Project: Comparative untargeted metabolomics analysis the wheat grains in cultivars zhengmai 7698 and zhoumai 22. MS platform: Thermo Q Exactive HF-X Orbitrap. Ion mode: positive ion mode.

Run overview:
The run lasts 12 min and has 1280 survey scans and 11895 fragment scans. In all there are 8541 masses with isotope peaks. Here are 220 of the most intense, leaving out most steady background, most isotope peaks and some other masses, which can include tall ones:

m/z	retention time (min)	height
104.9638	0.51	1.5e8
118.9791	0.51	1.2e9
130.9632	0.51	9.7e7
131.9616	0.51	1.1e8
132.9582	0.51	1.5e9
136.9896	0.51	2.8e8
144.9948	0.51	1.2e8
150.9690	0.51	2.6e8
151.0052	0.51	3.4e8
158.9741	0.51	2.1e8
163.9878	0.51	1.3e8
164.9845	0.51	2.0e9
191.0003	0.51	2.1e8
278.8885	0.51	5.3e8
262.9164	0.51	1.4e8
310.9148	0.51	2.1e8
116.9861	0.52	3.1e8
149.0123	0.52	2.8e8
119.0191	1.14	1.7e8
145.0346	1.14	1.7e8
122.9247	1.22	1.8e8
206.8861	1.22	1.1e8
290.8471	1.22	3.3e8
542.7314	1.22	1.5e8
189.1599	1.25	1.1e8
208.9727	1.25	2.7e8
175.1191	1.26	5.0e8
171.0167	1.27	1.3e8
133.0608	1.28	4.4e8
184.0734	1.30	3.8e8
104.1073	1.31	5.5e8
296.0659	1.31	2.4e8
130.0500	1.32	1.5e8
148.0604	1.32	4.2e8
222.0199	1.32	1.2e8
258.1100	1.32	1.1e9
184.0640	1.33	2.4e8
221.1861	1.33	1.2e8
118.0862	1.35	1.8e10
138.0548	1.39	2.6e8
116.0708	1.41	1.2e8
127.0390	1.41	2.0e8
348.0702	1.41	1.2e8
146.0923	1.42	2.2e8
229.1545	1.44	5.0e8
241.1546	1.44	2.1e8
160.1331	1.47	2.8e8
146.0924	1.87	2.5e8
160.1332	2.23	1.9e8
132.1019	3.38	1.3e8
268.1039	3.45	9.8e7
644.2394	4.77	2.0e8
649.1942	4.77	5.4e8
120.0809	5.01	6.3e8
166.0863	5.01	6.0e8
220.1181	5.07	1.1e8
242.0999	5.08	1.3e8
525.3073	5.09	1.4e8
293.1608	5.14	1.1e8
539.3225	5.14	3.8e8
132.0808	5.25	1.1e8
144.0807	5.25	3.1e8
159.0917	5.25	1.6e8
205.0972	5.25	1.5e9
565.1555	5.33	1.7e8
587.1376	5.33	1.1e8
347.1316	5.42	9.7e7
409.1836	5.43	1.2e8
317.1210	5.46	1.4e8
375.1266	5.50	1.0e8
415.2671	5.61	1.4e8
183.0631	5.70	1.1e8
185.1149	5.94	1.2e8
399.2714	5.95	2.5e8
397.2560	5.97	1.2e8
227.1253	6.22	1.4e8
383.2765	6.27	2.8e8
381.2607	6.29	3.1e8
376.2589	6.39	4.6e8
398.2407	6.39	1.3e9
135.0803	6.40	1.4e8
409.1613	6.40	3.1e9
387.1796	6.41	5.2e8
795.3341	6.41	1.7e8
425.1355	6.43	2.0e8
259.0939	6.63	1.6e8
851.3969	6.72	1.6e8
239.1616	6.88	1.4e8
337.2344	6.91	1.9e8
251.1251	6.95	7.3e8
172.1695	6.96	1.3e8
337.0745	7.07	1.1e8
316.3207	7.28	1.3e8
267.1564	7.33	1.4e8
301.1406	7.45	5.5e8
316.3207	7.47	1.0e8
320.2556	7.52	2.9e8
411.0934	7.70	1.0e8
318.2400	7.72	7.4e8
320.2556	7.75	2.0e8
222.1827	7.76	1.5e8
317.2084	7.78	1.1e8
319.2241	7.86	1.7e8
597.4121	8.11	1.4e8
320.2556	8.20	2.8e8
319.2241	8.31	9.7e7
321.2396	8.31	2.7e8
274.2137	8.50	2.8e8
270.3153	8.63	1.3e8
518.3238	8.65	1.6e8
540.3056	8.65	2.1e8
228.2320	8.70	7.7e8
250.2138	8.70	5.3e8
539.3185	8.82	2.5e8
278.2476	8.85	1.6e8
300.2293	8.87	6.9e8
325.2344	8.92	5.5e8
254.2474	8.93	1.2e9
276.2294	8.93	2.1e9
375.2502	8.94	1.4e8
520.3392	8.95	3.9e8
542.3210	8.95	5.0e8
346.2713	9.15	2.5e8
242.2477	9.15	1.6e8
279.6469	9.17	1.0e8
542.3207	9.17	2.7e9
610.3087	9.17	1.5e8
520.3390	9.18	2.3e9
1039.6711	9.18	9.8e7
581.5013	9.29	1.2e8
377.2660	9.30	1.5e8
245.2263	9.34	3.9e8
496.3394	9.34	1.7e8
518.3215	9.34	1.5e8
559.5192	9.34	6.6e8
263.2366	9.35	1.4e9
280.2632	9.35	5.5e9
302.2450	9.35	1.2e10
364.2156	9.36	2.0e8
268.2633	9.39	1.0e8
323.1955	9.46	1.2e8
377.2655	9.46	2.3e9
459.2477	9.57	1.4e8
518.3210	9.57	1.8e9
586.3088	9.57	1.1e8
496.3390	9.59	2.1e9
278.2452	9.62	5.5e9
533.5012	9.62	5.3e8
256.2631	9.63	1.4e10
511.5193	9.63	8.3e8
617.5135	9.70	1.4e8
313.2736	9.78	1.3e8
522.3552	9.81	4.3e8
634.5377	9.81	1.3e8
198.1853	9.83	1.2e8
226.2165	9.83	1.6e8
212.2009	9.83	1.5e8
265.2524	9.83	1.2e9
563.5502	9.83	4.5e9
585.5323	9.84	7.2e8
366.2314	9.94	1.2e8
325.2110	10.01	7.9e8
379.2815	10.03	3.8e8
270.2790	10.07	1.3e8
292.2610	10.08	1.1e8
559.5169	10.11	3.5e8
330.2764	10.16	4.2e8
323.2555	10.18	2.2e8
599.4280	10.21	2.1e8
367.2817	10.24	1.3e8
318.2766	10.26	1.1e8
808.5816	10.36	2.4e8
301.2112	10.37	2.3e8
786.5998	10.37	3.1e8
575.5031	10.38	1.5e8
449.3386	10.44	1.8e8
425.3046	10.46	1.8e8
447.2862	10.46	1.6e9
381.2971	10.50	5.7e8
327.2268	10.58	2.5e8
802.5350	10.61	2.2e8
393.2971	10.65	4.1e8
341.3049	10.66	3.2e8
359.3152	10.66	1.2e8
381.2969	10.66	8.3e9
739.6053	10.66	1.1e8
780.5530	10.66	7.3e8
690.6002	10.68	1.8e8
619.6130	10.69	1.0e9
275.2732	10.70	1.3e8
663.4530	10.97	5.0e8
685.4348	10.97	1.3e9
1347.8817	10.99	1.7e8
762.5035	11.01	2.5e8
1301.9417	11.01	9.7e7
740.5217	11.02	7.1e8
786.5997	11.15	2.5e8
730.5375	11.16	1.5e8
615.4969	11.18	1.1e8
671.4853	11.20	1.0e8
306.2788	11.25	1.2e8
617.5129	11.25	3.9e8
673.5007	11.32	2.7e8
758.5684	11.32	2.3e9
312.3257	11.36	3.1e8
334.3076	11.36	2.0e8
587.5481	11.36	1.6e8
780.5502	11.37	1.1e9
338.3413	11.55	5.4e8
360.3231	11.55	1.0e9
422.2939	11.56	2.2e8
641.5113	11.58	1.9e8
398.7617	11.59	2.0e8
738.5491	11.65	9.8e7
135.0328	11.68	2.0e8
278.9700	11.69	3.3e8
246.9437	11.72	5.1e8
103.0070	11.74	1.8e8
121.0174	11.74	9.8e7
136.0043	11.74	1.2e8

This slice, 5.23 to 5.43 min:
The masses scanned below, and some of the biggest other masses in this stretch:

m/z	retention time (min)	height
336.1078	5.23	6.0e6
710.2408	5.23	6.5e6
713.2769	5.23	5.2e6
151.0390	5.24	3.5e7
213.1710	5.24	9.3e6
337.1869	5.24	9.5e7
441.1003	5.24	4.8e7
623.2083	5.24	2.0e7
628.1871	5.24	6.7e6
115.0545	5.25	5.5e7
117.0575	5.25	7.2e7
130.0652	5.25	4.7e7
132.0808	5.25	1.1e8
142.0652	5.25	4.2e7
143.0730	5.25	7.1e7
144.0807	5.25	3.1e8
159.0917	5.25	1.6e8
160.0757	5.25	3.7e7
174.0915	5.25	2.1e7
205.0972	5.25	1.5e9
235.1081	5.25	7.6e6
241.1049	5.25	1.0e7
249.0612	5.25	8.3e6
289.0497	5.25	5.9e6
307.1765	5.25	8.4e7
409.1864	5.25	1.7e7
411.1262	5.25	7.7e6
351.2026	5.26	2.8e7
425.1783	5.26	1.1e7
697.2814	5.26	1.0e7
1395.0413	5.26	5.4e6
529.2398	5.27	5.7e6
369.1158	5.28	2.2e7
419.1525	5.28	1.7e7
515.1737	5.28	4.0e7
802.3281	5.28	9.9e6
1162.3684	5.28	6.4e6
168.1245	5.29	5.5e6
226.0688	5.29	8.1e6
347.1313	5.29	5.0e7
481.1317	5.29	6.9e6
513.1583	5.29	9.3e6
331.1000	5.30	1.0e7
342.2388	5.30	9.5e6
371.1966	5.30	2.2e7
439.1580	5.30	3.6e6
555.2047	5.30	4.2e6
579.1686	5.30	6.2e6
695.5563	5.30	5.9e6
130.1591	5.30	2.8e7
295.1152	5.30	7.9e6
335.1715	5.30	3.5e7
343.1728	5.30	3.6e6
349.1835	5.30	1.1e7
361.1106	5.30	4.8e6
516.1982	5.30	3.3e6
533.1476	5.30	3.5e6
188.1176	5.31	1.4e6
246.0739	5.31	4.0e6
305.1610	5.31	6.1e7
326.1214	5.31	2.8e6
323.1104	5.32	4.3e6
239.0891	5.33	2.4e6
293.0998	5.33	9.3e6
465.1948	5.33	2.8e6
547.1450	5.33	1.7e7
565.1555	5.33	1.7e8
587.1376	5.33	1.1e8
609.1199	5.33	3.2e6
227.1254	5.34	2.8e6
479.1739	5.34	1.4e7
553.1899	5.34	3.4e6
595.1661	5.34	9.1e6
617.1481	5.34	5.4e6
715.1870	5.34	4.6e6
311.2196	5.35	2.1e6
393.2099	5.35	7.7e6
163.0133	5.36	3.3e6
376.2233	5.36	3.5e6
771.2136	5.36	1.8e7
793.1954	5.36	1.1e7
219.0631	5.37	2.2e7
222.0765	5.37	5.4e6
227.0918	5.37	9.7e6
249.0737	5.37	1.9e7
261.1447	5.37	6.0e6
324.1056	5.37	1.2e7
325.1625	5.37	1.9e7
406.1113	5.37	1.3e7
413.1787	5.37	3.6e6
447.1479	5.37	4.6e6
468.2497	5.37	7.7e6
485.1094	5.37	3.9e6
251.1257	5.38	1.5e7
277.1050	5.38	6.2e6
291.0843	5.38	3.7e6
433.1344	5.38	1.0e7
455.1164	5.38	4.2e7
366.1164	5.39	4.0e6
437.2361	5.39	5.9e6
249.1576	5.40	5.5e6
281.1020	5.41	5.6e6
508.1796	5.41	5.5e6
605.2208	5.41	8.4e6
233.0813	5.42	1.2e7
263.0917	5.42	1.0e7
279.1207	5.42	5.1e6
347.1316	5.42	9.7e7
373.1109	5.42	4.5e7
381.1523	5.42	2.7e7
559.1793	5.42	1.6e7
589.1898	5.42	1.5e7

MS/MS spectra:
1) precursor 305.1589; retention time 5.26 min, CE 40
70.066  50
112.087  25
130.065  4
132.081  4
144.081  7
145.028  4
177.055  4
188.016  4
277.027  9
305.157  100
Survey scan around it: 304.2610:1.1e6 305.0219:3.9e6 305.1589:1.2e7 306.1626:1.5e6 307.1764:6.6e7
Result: Small ions: 144.081 C10H10N+, 132.081 C9H10N+, 130.065 C9H8N+, 112.087 C5H10N3+, 70.066 C4H8N+. Commonly read as 70.066 (proline immonium), though other structures fit. No formula scored well. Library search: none.

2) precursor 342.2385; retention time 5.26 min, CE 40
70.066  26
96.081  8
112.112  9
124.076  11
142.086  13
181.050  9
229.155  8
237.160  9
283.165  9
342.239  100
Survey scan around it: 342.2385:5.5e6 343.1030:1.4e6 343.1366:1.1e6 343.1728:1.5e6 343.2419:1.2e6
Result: Tentative composition C17H32N3O4+. Estimated probability 0.77.
Peak formulas, by exact mass:
- 70.066 C4H8N+
- 96.081 C6H10N+
- 112.112 C7H14N+
- 124.076 C7H10NO+
- 142.086 C7H12NO2+
- 181.050 C9H9O4+
- 229.155 C11H21N2O3+
- 237.160 C13H21N2O2+
- 283.165 C14H23N2O4+
- 342.239 C17H32N3O4+ precursor

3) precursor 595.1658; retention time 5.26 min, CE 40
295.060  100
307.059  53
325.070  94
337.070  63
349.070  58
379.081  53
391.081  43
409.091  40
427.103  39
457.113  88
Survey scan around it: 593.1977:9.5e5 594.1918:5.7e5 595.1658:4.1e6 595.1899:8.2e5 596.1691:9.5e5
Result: [M+H]+ of C27H30O15. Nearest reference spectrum Vicenin 2, O=c1cc(-c2ccc(O)cc2)oc2c(C3OC(CO)C(O)C(O)C3O)c(O)c(C3OC(CO)C(O)C(O)C3O)c(O)c12; the fit is partial, so an isomer is as likely. Ambiguous: 5,7-dihydroxy-3-(4-hydroxyphenyl)-6,8-bis[3,4,5-trihydroxy-6-(hydroxymethyl)oxan-2-yl]chromen-4-one (O=c1c(-c2ccc(O)cc2)coc2c(C3OC(CO)C(O)C(O)C3O)c(O)c(C3OC(CO)C(O)C(O)C3O)c(O)c12) fits too. (Phenylpropanoids and polyketides / Flavonoids).
Peak formulas, by exact mass:
- 295.060 C17H11O5+
- 325.070 C18H13O6+
- 337.070 C19H13O6+
- 427.103 C22H19O9+
- 457.113 C23H21O10+

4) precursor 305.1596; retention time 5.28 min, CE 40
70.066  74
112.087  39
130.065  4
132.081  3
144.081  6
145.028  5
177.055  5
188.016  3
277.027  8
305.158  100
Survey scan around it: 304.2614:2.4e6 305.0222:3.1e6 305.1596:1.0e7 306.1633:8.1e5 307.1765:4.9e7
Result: Small ions: 144.081 C10H10N+, 130.065 C9H8N+, 112.087 C5H10N3+, 70.066 C4H8N+. Commonly read as 70.066 (proline immonium), though other structures fit. No formula scored well. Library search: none.

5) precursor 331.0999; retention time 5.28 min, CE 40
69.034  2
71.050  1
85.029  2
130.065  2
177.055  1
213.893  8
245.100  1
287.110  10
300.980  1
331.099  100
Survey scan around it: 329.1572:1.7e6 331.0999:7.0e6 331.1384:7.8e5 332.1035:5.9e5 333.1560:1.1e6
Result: Tentative composition C12H20NaO9+. Possibly formed in the source. Estimated probability 0.63.
Peak formulas, by exact mass:
- 69.034 C4H5O+
- 71.050 C4H7O+
- 85.029 C4H5O2+
- 177.055 C10H9O3+
- 245.100 C9H18NaO6+
- 287.110 C11H20NaO7+
- 331.099 C12H20NaO9+ precursor

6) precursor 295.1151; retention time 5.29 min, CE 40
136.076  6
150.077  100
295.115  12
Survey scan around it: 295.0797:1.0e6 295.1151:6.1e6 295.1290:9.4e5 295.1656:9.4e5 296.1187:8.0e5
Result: Tentative composition C11H15N6O4+. Estimated probability 0.56.
Peak formulas, by exact mass:
- 136.076 C8H10NO+
- 295.115 C11H15N6O4+ precursor
Candidates for C11H14N6O4 [M+H]+, with the chance of each:
- CNc1ncnc2c1ncn2C1OC(C(=O)O)C(N)C1O (17%)
- CC(O)C(NC(=O)N(C)c1ncnc2nc[nH]c12)C(=O)O (4%)
- something else (79%)

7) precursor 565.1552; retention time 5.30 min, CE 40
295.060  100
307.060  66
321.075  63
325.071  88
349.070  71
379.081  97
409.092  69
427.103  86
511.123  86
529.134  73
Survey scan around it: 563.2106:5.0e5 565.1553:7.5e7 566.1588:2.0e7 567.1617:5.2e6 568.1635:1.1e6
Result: Isoschaftoside, C26H28O14, [M+H]+, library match (level 2). SMILES O=c1cc(-c2ccc(O)cc2)oc2c(C3OC(CO)C(O)C(O)C3O)c(O)c(C3OCC(O)C(O)C3O)c(O)c12 Ambiguous: Schaftoside (O=c1cc(-c2ccc(O)cc2)oc2c(C3OCC(O)C(O)C3O)c(O)c(C3OC(CO)C(O)C(O)C3O)c(O)c12) fits too.
Peak formulas, by exact mass:
- 295.060 C17H11O5+
- 307.060 C18H11O5+
- 321.075 C19H13O5+
- 325.071 C18H13O6+
- 427.103 C22H19O9+
- 511.123 C26H23O11+
- 529.134 C26H25O12+

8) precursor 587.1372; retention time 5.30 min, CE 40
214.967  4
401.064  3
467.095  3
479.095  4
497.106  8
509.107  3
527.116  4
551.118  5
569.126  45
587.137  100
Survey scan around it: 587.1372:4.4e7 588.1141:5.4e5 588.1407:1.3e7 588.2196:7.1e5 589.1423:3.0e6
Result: Elutes with scan 7, and the two masses fit one molecule, C26H28O14, as [M+H]+ there and [M+Na]+ here. From this scan alone: [M+Na]+ of C26H28O14; best candidate, uncertain: Schaftoside, O=c1cc(-c2ccc(O)cc2)oc2c(C3OCC(O)C(O)C3O)c(O)c(C3OC(CO)C(O)C(O)C3O)c(O)c12. Estimated probability 0.61. Likely class: Flavonoids.
Peak formulas, by exact mass:
- 467.095 C22H20NaO10+
- 479.095 C23H20NaO10+
- 497.106 C23H22NaO11+
- 527.116 C24H24NaO12+
- 569.126 C26H26NaO13+
- 587.137 C26H28NaO14+ precursor
Candidates for C26H28O14 [M+Na]+, with the chance of each:
- Schaftoside, O=c1cc(-c2ccc(O)cc2)oc2c(C3OCC(O)C(O)C3O)c(O)c(C3OC(CO)C(O)C(O)C3O)c(O)c12 (61%)
- Isoschaftoside, O=c1cc(-c2ccc(O)cc2)oc2c(C3OC(CO)C(O)C(O)C3O)c(O)c(C3OCC(O)C(O)C3O)c(O)c12 (11%)
- COc1ccc(-c2cc(=O)c3c(O)c(C4OCC(O)C(O)C4O)c(O)c(C4OCC(O)C(O)C4O)c3o2)cc1O (3%)
- something else (25%)

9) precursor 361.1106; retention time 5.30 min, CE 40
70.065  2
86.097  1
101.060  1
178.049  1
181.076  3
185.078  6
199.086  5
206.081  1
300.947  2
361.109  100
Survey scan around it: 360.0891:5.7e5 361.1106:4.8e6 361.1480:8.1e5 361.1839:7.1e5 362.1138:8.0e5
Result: Neutral losses: C6H8O6 to 185.078. Small ions: 101.060 C5H9O2+, 86.097 C5H12N+, 70.065 C4H8N+. Commonly read as 86.097 (leucine or isoleucine immonium), 70.065 (proline immonium), though other structures fit. No formula scored well. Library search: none.

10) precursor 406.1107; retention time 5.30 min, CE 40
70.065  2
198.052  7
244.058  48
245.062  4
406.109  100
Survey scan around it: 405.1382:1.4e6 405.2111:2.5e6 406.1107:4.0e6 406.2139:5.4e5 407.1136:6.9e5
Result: Ion C17H21NNaO9+, likely [M+Na]+ of C17H21NO9; structure open. Estimated probability 0.85.
Peak formulas, by exact mass:
- 70.065 C4H8N+
- 198.052 C10H9NNaO2+
- 244.058 C11H11NNaO4+
- 406.109 C17H21NNaO9+ precursor

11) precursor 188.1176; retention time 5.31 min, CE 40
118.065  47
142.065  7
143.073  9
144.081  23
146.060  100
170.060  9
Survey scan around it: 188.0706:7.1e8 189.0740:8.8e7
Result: Small ions: 144.081 C10H10N+, 142.065 C10H8N+, 118.065 C8H8N+. No formula scored well. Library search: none. The spectrum may be mixed.

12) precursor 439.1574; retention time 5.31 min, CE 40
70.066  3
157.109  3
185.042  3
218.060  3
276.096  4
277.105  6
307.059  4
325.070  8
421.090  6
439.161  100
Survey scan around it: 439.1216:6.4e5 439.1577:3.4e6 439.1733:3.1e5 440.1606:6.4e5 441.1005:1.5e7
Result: Neutral losses: C6H10O5 to 277.105. Small ions: 157.109 C6H13N4O+, 70.066 C4H8N+. Commonly read as 70.066 (proline immonium), though other structures fit. No formula scored well. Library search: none.

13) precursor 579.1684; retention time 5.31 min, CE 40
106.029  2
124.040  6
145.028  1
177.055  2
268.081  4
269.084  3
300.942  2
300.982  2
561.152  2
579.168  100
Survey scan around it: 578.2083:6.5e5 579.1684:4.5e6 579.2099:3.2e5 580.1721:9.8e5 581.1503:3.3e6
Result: Small ions: 124.040 C6H6NO2+. No formula scored well. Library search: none.

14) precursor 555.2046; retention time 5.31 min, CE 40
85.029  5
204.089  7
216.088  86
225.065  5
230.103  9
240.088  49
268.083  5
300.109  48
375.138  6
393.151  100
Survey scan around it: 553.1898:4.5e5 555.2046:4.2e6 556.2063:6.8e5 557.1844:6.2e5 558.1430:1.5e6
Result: Neutral losses: C6H10O5 to 393.151. Small ions: 85.029 C4H5O2+. No formula scored well. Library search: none.

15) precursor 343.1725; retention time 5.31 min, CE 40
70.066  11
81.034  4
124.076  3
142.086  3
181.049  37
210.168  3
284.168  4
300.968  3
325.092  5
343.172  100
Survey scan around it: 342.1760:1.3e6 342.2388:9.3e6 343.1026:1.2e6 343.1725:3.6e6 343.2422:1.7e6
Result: Small ions: 81.034 C5H5O+, 70.066 C4H8N+. Commonly read as 70.066 (proline immonium), though other structures fit. No formula scored well. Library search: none. The spectrum may be mixed.

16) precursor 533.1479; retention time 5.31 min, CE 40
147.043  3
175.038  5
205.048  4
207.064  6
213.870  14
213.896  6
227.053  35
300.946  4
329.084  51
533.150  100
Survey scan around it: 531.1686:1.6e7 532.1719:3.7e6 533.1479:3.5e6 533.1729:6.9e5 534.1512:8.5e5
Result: Tentative composition C20H30NaO15+. Estimated probability 0.61.
Peak formulas, by exact mass:
- 205.048 C9H10NaO4+
- 227.053 C8H12NaO6+
- 329.084 C12H18NaO9+
- 533.150 C20H30NaO15+ precursor
Candidates for C20H30O15 [M+Na]+, with the chance of each:
- CC(=O)OCC1OC(OC2(COC(C)=O)OC(CO)C(O)C2O)C(OC(C)=O)C(OC(C)=O)C1O (9%)
- CC(=O)OCC1OC(OC2(COC(C)=O)OC(CO)C(O)C2O)C(OC(C)=O)C(O)C1OC(C)=O (7%)
- something else (84%)

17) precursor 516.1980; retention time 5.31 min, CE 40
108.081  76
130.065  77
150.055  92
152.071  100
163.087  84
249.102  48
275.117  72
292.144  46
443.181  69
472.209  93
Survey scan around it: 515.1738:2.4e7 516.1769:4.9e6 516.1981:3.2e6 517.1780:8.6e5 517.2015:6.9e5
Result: Ion C25H30N3O9+, likely [M+H]+ of C25H29N3O9; structure open. Estimated probability 0.85. The spectrum may be mixed.
Peak formulas, by exact mass:
- 108.081 C7H10N+
- 130.065 C9H8N+
- 150.055 C8H8NO2+
- 152.071 C8H10NO2+
- 163.087 C9H11N2O+
- 249.102 C16H13N2O+
- 275.117 C18H15N2O+
- 292.144 C18H18N3O+
- 443.181 C23H27N2O7+
- 472.209 C24H30N3O7+
Candidates for C25H29N3O9 [M+H]+, with the chance of each:
- Cc1ncc(COC2OC(CO)C(O)C(O)C2O)c(C2NC(C(=O)O)Cc3c2[nH]c2ccccc32)c1O (in silico) (21%)
- something else (79%)

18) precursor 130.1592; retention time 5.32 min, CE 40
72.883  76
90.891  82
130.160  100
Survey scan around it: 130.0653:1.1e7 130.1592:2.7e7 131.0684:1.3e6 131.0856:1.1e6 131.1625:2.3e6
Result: Tentative composition C8H20N+. A better scan would help confirm this.

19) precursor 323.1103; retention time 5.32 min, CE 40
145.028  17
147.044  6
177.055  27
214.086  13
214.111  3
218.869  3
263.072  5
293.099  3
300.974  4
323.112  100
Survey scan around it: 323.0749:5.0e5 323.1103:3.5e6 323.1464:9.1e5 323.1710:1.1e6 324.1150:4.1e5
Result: No formula scored well. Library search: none.

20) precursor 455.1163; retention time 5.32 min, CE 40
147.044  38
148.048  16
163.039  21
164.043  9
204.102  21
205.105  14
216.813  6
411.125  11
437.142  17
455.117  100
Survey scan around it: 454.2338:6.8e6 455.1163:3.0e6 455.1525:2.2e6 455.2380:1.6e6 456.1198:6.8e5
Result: Ion C18H24NaO12+, likely [M+Na]+ of C18H24O12; structure open. The spectrum may be mixed.

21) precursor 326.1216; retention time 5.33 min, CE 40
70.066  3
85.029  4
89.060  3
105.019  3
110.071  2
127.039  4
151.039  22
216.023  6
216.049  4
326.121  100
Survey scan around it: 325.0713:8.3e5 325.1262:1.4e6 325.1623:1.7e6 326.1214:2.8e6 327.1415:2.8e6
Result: Small ions: 110.071 C5H8N3+, 105.019 C3H5O4+, 89.060 C4H9O2+, 85.029 C4H5O2+, 70.066 C4H8N+. Formula candidates: C13H21NNaO7+, score 0.08. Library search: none.

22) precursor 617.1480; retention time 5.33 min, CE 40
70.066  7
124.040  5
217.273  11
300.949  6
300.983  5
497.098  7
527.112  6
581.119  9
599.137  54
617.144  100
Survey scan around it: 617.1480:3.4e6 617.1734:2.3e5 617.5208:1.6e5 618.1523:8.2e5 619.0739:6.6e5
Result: Appears at about the same time as scan 3, and the two masses fit one molecule, C27H30O15, as [M+H]+ there and [M+Na]+ here. Without that clue: Small ions: 124.040 C6H6NO2+, 70.066 C4H8N+. No formula scored well. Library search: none.

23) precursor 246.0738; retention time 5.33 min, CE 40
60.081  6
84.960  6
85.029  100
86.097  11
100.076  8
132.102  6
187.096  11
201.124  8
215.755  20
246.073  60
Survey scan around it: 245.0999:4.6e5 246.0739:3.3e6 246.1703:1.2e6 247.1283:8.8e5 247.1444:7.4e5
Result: Small ions: 132.102 C6H14NO2+, 100.076 C5H10NO+, 86.097 C5H12N+, 85.029 C4H5O2+, 60.081 C3H10N+. Commonly read as 85.029 (the acylcarnitine marker), though other structures fit. No formula scored well. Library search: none.

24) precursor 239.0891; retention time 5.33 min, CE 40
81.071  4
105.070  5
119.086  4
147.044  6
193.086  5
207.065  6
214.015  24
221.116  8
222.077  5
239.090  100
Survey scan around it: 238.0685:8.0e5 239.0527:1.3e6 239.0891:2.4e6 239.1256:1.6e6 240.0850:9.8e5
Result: Tentative composition C10H16NaO5+. This spectrum alone may not be enough to confirm it. The spectrum may be mixed.

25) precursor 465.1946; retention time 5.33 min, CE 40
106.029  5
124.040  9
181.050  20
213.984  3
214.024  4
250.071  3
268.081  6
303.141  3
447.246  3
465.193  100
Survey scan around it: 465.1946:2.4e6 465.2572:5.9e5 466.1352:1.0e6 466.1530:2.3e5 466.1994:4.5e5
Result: Small ions: 124.040 C6H6NO2+. No formula scored well. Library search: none.

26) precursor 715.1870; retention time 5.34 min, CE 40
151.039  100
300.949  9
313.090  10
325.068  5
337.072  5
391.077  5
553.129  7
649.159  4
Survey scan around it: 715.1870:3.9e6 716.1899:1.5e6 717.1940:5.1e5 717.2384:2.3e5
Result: Formula candidates: C26H41N2O17P2+, score 0.16. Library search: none.

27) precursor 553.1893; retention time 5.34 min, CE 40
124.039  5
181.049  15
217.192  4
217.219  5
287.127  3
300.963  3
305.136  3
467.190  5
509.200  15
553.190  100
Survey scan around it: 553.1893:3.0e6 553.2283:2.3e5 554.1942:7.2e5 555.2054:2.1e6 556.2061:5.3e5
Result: Neutral losses: CO2 to 509.200, C3H2O3 to 467.190. No formula scored well. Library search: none.

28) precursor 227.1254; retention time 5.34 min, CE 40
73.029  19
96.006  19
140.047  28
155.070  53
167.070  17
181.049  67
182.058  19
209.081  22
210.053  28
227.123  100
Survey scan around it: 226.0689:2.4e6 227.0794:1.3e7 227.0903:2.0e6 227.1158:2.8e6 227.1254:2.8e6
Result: Small ions: 73.029 C3H5O2+. No formula scored well. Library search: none. The spectrum may be mixed.

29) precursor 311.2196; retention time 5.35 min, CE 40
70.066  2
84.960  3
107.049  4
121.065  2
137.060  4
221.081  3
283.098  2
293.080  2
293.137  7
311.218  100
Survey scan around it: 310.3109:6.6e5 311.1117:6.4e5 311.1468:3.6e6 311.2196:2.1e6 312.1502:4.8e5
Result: Small ions: 70.066 C4H8N+. Commonly read as 70.066 (proline immonium), though other structures fit. No formula scored well. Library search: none. The spectrum may be mixed.

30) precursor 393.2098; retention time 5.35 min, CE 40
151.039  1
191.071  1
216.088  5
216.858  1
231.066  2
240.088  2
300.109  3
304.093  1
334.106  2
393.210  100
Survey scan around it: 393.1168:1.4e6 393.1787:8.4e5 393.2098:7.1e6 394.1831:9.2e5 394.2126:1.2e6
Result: No formula scored well. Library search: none.

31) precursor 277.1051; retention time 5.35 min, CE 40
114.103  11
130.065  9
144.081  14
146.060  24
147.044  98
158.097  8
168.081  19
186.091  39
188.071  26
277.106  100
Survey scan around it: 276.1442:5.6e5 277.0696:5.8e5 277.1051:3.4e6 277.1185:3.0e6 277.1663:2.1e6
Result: The ion is C13H18NaO5+. This ion alone may not settle the call. The spectrum may be mixed.

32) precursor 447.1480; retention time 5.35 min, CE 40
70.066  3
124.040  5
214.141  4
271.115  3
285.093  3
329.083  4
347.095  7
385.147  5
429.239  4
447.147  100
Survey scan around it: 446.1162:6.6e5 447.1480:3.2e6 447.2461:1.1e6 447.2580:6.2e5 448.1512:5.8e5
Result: Small ions: 124.040 C6H6NO2+, 70.066 C4H8N+. Commonly read as 70.066 (proline immonium), though other structures fit. No formula scored well. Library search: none.

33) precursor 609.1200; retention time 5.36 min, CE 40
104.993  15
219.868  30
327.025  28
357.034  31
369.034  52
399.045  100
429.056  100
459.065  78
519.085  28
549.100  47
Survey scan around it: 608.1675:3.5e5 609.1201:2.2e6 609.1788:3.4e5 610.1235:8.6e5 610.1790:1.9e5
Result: Comes out with scan 7, and the two masses fit one molecule, C26H28O14, as [M+H]+ there and [M+2Na-H]+ here. Without that clue: Neutral losses: C2H4O2 to 549.100, C6H12O6 to 429.056. No formula scored well. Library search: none.

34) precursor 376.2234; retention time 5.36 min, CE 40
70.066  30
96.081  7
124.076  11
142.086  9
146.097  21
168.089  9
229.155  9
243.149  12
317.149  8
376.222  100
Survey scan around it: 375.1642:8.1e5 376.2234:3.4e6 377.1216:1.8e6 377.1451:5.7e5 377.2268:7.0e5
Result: Tentative composition C20H30N3O4+. Estimated probability 0.54.
Peak formulas, by exact mass:
- 70.066 C4H8N+
- 96.081 C6H10N+
- 124.076 C7H10NO+
- 142.086 C7H12NO2+
- 146.097 C10H12N+
- 168.089 C8H12N2O2+•
- 229.155 C11H21N2O3+
- 243.149 C15H19N2O+
- 317.149 C17H21N2O4+
- 376.222 C20H30N3O4+ precursor

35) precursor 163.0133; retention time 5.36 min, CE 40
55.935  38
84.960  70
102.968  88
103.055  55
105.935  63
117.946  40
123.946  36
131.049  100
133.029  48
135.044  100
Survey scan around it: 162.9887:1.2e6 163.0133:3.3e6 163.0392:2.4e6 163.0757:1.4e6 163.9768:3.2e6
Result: No formula scored well. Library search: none. The spectrum may be mixed.

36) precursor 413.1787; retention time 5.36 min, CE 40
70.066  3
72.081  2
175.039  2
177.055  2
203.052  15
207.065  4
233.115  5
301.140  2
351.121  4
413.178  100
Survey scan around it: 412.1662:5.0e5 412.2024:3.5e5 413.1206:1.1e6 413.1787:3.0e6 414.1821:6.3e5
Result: Neutral losses: C6H12O6 to 233.115. Small ions: 72.081 C4H10N+, 70.066 C4H8N+. Commonly read as 70.066 (proline immonium), though other structures fit. No formula scored well. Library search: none.

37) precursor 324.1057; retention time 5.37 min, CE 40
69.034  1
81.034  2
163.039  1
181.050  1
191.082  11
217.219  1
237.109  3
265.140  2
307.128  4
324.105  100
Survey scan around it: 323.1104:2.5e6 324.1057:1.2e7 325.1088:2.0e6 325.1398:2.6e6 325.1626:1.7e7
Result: Small ions: 81.034 C5H5O+, 69.034 C4H5O+. No formula scored well. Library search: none.

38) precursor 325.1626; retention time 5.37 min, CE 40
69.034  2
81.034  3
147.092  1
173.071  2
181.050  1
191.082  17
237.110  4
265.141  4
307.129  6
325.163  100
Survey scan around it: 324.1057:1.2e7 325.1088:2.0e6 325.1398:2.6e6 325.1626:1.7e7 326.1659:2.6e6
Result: Tentative composition C15H26NaO6+.

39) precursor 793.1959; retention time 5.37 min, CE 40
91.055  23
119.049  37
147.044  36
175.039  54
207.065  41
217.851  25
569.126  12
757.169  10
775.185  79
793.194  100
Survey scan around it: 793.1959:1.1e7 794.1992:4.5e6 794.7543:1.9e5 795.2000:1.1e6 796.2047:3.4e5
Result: Tentatively COc1cc(C=CC(=O)OC2C(c3c(O)c(C4OCC(O)C(O)C4O)c(O)c4c(=O)cc(-c5ccc(O)cc5)oc34)OC(CO)C(O)C2O)cc(OC)c1O or a related isomer (C37H38O18, [M+Na]+). Estimated probability 0.52. Likely class: Flavonoids.
Peak formulas, by exact mass:
- 91.055 C7H7+
- 119.049 C8H7O+
- 147.044 C9H7O2+
- 175.039 C10H7O3+
- 207.065 C11H11O4+
- 569.126 C26H26NaO13+
- 775.185 C37H36NaO17+
- 793.194 C37H38NaO18+ precursor

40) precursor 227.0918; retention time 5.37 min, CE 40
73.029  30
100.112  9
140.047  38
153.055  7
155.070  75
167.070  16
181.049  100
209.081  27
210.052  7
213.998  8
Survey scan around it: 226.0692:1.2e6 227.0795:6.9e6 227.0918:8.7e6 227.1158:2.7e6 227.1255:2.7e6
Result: [M+H]+ of C11H14O5, probably COc1cc(C(=O)CCO)cc(OC)c1O. Estimated probability 0.71. Likely class: Organooxygen compounds. The spectrum may be mixed.
Peak formulas, by exact mass:
- 73.029 C3H5O2+
- 140.047 C7H8O3+•
- 153.055 C8H9O3+ from *c1cc(OC)c(O)c(OC)c1
- 155.070 C8H11O3+ from *c1cc(OC)c(O)c(OC)c1
- 167.070 C9H11O3+
- 181.049 C9H9O4+
- 209.081 C11H13O4+
Candidates for C11H14O5 [M+H]+, with the chance of each:
- COc1cc(C(=O)CCO)cc(OC)c1O (71%)
- something else (29%)

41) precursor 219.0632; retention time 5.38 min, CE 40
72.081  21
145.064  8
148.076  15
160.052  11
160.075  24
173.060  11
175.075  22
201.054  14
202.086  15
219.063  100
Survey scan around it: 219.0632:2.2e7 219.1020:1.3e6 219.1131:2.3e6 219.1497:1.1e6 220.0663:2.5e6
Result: The ion is C10H12NaO4+. This ion alone may not settle the call.

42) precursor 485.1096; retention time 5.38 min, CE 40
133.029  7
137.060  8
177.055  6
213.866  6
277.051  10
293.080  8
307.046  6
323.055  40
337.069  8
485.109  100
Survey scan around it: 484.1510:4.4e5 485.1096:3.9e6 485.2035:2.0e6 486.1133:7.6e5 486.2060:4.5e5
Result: No formula scored well. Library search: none.

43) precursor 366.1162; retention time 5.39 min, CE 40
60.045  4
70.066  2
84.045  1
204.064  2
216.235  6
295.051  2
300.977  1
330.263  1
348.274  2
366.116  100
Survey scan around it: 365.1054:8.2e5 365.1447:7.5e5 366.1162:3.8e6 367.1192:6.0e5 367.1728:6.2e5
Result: Neutral losses: C6H10O5 to 204.064. Small ions: 84.045 C4H6NO+, 70.066 C4H8N+, 60.045 C2H6NO+. Commonly read as 84.045 (glutamate or glutamine fragment), 70.066 (proline immonium), though other structures fit. No formula scored well. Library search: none.

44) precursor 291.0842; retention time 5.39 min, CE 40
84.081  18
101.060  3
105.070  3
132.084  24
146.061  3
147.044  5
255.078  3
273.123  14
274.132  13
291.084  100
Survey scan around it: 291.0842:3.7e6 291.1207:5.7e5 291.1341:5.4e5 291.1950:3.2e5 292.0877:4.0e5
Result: Small ions: 105.070 C8H9+, 101.060 C5H9O2+, 84.081 C5H10N+. Commonly read as 84.081 (lysine or pipecolate immonium), though other structures fit. No formula scored well. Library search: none.

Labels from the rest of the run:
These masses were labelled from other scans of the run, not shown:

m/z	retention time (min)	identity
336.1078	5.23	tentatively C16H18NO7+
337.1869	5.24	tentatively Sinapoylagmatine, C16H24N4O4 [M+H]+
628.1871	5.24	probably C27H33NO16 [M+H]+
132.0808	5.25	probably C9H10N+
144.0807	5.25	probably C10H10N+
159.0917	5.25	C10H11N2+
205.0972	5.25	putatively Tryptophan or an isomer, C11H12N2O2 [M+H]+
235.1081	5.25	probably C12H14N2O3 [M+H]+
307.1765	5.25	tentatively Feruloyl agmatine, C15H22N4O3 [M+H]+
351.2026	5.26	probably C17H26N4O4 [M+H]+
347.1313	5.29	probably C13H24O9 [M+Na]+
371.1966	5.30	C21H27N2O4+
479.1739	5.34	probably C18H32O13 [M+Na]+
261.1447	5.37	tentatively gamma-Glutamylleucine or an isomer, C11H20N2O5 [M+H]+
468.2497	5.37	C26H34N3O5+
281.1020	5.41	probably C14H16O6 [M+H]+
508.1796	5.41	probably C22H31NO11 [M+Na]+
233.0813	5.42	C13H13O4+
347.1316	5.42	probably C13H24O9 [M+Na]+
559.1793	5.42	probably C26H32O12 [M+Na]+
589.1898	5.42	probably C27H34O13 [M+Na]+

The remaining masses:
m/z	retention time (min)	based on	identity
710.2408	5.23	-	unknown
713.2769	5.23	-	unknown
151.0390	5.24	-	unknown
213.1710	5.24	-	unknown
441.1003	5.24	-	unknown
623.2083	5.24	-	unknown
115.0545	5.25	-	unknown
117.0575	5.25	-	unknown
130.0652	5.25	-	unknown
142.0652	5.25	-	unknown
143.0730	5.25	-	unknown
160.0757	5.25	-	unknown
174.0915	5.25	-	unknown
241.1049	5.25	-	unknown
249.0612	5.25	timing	probably [M+2Na-H]+ of the molecule that gives 205.0972 (putatively Tryptophan or an isomer)
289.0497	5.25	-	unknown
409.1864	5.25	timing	probably [2M+H]+ of the molecule that gives 205.0972 (putatively Tryptophan or an isomer)
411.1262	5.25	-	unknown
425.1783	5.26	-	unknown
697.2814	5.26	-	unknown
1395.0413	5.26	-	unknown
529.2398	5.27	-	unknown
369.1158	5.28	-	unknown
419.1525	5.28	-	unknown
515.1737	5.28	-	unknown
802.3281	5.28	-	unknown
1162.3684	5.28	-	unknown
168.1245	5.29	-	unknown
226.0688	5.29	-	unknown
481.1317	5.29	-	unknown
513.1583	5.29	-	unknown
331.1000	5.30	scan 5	tentatively C12H20NaO9+
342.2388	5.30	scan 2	tentatively C17H32N3O4+
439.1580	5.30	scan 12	unknown
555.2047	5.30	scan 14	unknown
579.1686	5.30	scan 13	unknown
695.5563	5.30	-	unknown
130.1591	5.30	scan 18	tentatively C8H20N+
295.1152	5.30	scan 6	tentatively C11H15N6O4+
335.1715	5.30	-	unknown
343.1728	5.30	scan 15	unknown
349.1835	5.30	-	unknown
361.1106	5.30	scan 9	unknown
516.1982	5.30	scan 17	probably C25H29N3O9 [M+H]+ (the spectrum may be mixed)
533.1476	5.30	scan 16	tentatively C20H30NaO15+
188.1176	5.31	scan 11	unknown
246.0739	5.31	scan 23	unknown
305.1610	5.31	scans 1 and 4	unknown
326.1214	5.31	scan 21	unknown
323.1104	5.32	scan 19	unknown
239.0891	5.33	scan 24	tentatively C10H16NaO5+ (the spectrum may be mixed)
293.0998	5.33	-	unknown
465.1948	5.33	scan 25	unknown
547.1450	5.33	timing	probably [M+H-H2O]+ of the molecule that gives 565.1555 (putatively Isoschaftoside or an isomer)
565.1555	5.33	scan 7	putatively Isoschaftoside or an isomer, C26H28O14 [M+H]+
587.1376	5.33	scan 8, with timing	tentatively Schaftoside, C26H28O14 [M+Na]+, though it may just be [M+Na]+ of the molecule that gives 565.1555 (putatively Isoschaftoside or an isomer)
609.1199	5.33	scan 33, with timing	probably [M+2Na-H]+ of the molecule that gives 565.1555 (putatively Isoschaftoside or an isomer)
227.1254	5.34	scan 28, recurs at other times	unknown (perhaps background, or a peak's tail)
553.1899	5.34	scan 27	unknown
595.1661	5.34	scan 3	tentatively Vicenin 2 or an isomer, C27H30O15 [M+H]+
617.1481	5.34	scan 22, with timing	probably [M+Na]+ of the molecule that gives 595.1661 (tentatively Vicenin 2 or an isomer)
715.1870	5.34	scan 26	unknown
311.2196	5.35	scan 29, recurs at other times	unknown (perhaps background, or a peak's tail)
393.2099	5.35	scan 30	unknown
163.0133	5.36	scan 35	unknown
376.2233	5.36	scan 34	tentatively C20H30N3O4+
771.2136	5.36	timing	probably [M+H]+ of the molecule that gives 793.1954 (C37H38O18)
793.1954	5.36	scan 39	tentatively COc1cc(C=CC(=O)OC2C(c3c(O)c(C4OCC(O)C(O)C4O)c(O)c4c(=O)cc(-c5ccc(O)cc5)oc34)OC(CO)C(O)C2O)cc(OC)c1O or an isomer, C37H38O18 [M+Na]+
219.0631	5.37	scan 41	probably C10H12NaO4+
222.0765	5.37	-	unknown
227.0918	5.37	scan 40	likely COc1cc(C(=O)CCO)cc(OC)c1O, C11H14O5 [M+H]+ (the spectrum may be mixed)
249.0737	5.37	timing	probably [M+Na]+ of the molecule that gives 227.0918 (likely COc1cc(C(=O)CCO)cc(OC)c1O)
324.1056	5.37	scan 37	unknown
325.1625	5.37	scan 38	tentatively C15H26NaO6+
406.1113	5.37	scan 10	probably C17H21NO9 [M+Na]+
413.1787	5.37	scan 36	unknown
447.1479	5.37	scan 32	unknown
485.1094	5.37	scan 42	unknown
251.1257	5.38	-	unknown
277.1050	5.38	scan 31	probably C13H18NaO5+ (the spectrum may be mixed)
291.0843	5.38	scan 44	unknown
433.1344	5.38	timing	probably [M+H]+ of the molecule that gives 455.1164 (C18H24O12)
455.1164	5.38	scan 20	probably C18H24O12 [M+Na]+ (the spectrum may be mixed)
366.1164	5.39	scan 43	unknown
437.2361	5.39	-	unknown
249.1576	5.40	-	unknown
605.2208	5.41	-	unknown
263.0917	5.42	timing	probably [M+H-H2O]+ of the molecule that gives 281.1020 (C14H16O6)
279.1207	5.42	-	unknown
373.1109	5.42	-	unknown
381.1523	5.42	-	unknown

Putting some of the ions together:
- At 5.25 min, 3 masses probably come from one molecule, putatively Tryptophan or an isomer (C11H12N2O2): 205.0972 [M+H]+, 249.0612 [M+2Na-H]+ and 409.1864 [2M+H]+.
- At 5.33 min, 3 masses probably come from one molecule, putatively Isoschaftoside or an isomer (C26H28O14): 565.1555 [M+H]+, 547.1450 [M+H-H2O]+ and 609.1199 [M+2Na-H]+.
- At 5.34 min, 2 masses probably come from one molecule, tentatively Vicenin 2 or an isomer (C27H30O15): 595.1661 [M+H]+ and 617.1481 [M+Na]+.
- At 5.36 min, 2 masses probably come from one molecule, tentatively COc1cc(C=CC(=O)OC2C(c3c(O)c(C4OCC(O)C(O)C4O)c(O)c4c(=O)cc(-c5ccc(O)cc5)oc34)OC(CO)C(O)C2O)cc(OC)c1O or an isomer (C37H38O18): 793.1954 [M+Na]+ and 771.2136 [M+H]+.
- At 5.37 min, 2 masses probably come from one molecule, likely COc1cc(C(=O)CCO)cc(OC)c1O (C11H14O5): 227.0918 [M+H]+ and 249.0737 [M+Na]+.
- At 5.38 min, 2 masses probably come from one molecule, C18H24O12: 455.1164 [M+Na]+ and 433.1344 [M+H]+.
- At 5.41 min, 2 masses probably come from one molecule, C14H16O6: 281.1020 [M+H]+ and 263.0917 [M+H-H2O]+.